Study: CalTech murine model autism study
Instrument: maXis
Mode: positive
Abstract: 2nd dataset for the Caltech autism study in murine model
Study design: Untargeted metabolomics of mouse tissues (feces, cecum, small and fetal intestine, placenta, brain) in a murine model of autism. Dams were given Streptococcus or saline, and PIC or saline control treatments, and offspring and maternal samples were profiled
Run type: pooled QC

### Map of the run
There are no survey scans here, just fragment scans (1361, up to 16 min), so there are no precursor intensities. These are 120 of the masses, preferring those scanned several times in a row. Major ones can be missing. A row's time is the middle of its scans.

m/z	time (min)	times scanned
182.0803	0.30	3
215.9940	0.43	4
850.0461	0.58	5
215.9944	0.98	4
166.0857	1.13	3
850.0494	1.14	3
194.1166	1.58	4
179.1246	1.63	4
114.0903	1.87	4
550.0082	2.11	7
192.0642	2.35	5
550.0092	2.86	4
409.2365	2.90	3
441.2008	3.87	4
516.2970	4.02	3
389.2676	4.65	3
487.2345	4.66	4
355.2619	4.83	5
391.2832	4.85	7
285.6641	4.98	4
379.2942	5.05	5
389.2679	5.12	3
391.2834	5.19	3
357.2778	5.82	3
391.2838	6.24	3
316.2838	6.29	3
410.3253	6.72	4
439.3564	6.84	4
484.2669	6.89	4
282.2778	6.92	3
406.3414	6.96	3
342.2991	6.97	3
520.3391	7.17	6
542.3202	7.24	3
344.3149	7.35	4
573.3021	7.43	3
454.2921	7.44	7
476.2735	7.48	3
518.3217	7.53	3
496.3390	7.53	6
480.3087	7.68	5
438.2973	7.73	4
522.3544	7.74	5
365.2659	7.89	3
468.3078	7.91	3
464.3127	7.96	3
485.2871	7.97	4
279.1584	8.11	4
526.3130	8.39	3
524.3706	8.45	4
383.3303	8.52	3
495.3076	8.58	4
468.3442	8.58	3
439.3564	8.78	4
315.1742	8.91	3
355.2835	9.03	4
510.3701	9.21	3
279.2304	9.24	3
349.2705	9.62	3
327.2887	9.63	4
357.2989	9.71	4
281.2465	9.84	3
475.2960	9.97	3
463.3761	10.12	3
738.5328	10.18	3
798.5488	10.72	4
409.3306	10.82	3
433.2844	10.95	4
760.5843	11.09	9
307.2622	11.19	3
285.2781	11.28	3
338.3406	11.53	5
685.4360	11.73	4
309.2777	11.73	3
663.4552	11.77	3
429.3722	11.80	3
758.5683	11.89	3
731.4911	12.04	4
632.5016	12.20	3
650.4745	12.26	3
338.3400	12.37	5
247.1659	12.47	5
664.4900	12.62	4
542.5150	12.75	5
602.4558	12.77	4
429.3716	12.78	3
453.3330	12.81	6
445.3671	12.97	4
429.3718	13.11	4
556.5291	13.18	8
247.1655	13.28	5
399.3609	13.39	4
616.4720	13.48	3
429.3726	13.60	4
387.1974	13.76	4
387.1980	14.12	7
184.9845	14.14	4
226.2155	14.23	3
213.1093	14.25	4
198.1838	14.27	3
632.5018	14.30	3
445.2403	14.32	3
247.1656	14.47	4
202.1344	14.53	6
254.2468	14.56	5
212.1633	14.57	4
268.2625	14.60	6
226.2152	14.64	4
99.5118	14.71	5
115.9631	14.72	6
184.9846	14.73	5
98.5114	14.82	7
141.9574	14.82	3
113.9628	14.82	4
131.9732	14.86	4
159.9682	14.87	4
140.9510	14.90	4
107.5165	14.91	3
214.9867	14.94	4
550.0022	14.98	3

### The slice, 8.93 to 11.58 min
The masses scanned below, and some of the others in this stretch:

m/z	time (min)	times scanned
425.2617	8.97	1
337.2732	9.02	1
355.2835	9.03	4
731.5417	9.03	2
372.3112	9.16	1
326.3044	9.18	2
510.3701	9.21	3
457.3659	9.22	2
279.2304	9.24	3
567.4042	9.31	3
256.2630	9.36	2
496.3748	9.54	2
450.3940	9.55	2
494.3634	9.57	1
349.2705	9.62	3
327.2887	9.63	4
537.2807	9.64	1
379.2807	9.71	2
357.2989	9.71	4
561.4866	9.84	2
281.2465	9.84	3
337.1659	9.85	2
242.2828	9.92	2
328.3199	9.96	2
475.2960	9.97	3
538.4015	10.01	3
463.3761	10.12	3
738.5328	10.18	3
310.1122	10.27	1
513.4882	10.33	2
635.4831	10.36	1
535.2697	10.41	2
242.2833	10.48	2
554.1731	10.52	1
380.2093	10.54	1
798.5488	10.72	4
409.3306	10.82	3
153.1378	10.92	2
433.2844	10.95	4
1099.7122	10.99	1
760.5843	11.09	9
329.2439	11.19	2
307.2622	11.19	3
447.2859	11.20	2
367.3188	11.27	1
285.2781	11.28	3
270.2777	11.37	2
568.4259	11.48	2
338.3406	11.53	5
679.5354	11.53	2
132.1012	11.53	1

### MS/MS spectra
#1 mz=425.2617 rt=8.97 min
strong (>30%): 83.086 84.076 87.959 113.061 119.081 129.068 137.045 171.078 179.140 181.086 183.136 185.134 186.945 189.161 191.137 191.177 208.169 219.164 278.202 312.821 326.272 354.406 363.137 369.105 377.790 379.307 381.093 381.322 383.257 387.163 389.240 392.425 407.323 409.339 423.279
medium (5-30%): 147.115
Losses from the precursor: 2 H2O to 389.240. Low-mass fragments fit 119.081 C4H11N2O2+, 83.086 C6H11+.

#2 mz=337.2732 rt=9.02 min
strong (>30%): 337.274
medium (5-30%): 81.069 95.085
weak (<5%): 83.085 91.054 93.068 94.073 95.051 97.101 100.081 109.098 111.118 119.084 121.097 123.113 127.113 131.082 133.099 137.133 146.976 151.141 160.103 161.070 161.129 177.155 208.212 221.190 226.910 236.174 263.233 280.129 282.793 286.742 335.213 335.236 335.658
Tentatively the lipid MG 18:2 (C21H38O4, [M+H-H2O]+). (p = 0.58).
Assigned peaks:
81.069 = C6H9+
83.085 = C6H11+
91.054 = C7H7+
95.085 = C7H11+
97.101 = C7H13+
111.118 = C8H15+
119.084 = C9H11+
137.133 = C10H17+
221.190 = C15H25O+
337.274 = C21H37O3+ (precursor)

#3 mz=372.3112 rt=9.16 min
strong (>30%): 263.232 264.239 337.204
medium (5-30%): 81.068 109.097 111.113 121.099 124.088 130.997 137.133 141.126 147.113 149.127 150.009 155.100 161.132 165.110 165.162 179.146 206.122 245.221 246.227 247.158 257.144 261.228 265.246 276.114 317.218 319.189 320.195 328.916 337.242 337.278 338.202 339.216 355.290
The ion is C21H42NO4+. Some main peaks are unassigned, so the spectrum may be mixed.

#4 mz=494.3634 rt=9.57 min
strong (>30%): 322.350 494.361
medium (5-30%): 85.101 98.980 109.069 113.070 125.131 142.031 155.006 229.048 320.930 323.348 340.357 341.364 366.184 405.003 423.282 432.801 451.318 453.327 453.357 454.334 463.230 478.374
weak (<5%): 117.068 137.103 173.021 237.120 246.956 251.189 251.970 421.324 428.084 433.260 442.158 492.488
Tentative composition C25H53NO6P+. A better scan would help confirm this.

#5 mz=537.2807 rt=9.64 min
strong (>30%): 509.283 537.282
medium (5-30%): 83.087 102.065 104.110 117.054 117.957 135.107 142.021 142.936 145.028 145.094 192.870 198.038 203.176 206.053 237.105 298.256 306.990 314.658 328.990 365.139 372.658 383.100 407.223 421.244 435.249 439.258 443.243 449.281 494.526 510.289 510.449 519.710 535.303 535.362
Tentative composition C33H37N4O3+. A better scan would help confirm this.

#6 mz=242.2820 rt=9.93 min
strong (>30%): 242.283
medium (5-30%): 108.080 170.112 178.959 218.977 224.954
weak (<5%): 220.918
Tentative composition C16H36N+. A better scan would help confirm this.

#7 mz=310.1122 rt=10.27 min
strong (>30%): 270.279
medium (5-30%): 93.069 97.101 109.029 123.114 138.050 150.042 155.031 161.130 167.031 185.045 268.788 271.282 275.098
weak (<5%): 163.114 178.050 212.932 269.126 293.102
Low-mass fragments fit 109.029 C6H5O2+, 97.101 C7H13+.

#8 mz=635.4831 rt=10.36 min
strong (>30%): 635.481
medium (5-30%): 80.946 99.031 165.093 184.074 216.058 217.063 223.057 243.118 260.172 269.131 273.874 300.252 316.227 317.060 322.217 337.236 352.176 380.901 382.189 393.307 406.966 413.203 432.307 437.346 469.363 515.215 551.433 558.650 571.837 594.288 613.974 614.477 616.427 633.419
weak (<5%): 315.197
Tentative composition C36H68NaO7+. Another ion of the same compound would help confirm this.

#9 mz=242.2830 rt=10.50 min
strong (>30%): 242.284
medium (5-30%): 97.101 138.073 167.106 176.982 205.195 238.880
Tentative composition C16H36N+. A better scan would help confirm this.

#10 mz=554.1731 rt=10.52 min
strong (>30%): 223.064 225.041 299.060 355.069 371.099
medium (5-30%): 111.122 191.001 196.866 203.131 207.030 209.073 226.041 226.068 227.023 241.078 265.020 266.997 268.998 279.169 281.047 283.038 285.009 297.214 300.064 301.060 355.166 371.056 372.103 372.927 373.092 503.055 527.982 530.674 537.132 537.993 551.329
Reads as siloxane background ion. (p = 0.95)

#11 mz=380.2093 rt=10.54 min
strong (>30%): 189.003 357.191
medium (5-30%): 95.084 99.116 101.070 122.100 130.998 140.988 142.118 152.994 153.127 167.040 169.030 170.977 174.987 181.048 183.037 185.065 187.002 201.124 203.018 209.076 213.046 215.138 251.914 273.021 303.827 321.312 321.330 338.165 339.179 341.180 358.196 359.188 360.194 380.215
Low-mass fragments fit 101.070 C4H9N2O+, 99.116 C7H15+.

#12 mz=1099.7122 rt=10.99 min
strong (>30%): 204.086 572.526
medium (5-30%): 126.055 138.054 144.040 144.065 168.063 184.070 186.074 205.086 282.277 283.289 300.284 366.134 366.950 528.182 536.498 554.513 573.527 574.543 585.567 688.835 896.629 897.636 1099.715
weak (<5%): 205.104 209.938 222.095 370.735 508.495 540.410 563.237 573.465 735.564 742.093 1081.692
Tentative composition C54H103N2O20+. (p = 0.75).
Assigned peaks:
126.055 = C6H8NO2+
138.054 = C7H8NO2+
144.065 = C6H10NO3+
186.074 = C8H12NO4+
204.086 = C8H14NO5+
205.086 = C12H13O3+
282.277 = C18H36NO+
366.134 = C21H20NO5+
735.564 = C40H79O11+
896.629 = C46H90NO15+
1081.692 = C54H101N2O19+ loss of H2O
1099.715 = C54H103N2O20+ (precursor)

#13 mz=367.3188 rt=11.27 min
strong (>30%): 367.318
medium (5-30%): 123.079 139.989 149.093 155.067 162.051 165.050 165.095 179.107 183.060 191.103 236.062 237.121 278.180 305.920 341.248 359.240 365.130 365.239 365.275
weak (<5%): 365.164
The ion is C21H44NaO3+. Another ion of the same compound would help confirm this.

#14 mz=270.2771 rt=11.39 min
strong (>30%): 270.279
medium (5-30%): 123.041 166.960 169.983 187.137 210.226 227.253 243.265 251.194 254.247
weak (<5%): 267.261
Tentative composition C17H36NO+. A better scan would help confirm this.

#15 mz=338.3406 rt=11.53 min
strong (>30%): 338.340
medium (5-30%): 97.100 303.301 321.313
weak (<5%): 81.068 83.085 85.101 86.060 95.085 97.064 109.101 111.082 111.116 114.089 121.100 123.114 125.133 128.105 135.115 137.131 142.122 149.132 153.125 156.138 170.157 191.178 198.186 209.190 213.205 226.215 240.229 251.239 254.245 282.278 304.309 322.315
Ion C22H44NO+, likely [M+H]+ of C22H43NO; structure open. (p = 0.97). Likely class: Fatty Acyls.
Assigned peaks:
81.068 = C6H9+
83.085 = C6H11+
85.101 = C6H13+
86.060 = C4H8NO+
95.085 = C7H11+
97.064 = C6H9O+
97.100 = C7H13+
109.101 = C8H13+
111.116 = C8H15+
121.100 = C9H13+
125.133 = C9H17+
135.115 = C10H15+
142.122 = C8H16NO+
149.132 = C11H17+
156.138 = C9H18NO+
198.186 = C12H24NO+
209.190 = C14H25O+
226.215 = C14H28NO+
282.278 = C18H36NO+ loss of C4H8
321.313 = C22H41O+ loss of NH3
338.340 = C22H44NO+ (precursor)

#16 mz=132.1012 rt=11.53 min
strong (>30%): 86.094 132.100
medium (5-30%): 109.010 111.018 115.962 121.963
The ion is C6H14NO2+.

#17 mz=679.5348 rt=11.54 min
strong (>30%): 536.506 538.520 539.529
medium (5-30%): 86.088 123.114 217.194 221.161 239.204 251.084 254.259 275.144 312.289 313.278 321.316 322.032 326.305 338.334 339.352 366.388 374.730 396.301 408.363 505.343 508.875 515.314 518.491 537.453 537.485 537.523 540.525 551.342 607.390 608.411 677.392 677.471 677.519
Tentatively the lipid PE-Cer 34:0;O3 (C36H75N2O7P, [M+H]+). A better scan would help confirm this. (p = 0.56).
Assigned peaks:
217.194 = C16H25+
312.289 = C19H38NO2+
321.316 = C22H41O+
326.305 = C20H40NO2+
518.491 = C34H64NO2+
537.485 = C34H65O4+
538.520 = C34H68NO3+

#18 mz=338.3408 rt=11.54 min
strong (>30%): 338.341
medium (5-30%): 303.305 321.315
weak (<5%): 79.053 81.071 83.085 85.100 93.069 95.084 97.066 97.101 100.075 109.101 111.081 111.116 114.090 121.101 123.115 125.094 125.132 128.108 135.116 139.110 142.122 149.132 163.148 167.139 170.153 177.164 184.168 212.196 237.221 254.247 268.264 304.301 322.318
Ion C22H44NO+, likely [M+H]+ of C22H43NO; structure open. (p = 0.97). Likely class: Fatty Acyls.
Assigned peaks:
83.085 = C6H11+
85.100 = C6H13+
93.069 = C7H9+
95.084 = C7H11+
97.066 = C6H9O+
97.101 = C7H13+
100.075 = C5H10NO+
109.101 = C8H13+
111.081 = C7H11O+
111.116 = C8H15+
114.090 = C6H12NO+
121.101 = C9H13+
125.132 = C9H17+
128.108 = C7H14NO+
135.116 = C10H15+
139.110 = C9H15O+
142.122 = C8H16NO+
149.132 = C11H17+
163.148 = C12H19+
170.153 = C10H20NO+
177.164 = C13H21+
184.168 = C11H22NO+
237.221 = C16H29O+
254.247 = C16H32NO+ loss of C6H12
268.264 = C17H34NO+ loss of C5H10
303.305 = C22H39+ loss of H2O + NH3
304.301 = C21H38N+
321.315 = C22H41O+ loss of NH3
338.341 = C22H44NO+ (precursor)

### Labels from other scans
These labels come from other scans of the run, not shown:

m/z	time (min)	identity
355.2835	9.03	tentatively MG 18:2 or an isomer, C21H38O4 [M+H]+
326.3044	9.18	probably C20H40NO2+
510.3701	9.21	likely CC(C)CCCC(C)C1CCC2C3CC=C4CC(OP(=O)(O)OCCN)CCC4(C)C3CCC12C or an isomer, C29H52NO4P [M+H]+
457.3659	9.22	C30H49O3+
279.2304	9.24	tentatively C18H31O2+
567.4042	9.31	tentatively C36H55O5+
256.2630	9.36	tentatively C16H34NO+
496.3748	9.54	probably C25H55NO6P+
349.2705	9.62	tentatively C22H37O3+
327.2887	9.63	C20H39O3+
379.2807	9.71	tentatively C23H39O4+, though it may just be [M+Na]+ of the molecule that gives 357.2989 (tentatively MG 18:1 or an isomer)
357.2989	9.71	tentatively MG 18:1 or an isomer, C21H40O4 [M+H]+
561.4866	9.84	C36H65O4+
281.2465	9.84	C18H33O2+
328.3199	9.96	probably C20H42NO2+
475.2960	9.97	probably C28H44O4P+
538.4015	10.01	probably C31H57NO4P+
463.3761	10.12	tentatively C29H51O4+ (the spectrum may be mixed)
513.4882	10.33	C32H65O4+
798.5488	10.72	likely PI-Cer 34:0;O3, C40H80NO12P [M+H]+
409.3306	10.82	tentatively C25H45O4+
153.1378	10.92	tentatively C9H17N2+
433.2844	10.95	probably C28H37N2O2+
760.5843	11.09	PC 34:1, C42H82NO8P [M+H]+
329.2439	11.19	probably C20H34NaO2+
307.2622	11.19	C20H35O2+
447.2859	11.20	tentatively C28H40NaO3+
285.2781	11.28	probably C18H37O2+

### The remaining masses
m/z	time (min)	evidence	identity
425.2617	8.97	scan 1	no label
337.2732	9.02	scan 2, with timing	probably [M+H-H2O]+ of the molecule that gives 355.2835 (tentatively MG 18:2 or an isomer)
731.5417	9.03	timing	probably [2M+Na]+ of the molecule that gives 355.2835 (tentatively MG 18:2 or an isomer)
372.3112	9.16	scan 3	probably C21H42NO4+ (the spectrum may be mixed)
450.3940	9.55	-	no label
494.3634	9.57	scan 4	tentatively C25H53NO6P+
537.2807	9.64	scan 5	tentatively C33H37N4O3+
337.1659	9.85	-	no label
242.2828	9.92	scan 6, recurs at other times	tentatively C16H36N+ (perhaps background, or a peak's tail)
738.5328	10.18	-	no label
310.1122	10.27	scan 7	no label
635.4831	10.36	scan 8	tentatively C36H68NaO7+
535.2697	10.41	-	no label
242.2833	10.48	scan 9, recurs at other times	tentatively C16H36N+ (perhaps background, or a peak's tail)
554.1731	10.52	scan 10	probably a siloxane background ion
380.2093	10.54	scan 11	no label
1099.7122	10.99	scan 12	tentatively C54H103N2O20+
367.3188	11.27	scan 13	probably C21H44NaO3+
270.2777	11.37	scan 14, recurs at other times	tentatively C17H36NO+ (perhaps background, or a peak's tail)
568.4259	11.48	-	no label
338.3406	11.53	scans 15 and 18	probably C22H43NO [M+H]+
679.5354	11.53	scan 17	tentatively PE-Cer 34:0;O3, C36H75N2O7P [M+H]+
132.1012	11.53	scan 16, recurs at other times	probably C6H14NO2+ (perhaps background, or a peak's tail)

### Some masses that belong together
- At 9.03 min, 3 masses probably come from one molecule, tentatively MG 18:2 or an isomer (C21H38O4): 355.2835 [M+H]+, 337.2732 [M+H-H2O]+ and 731.5417 [2M+Na]+.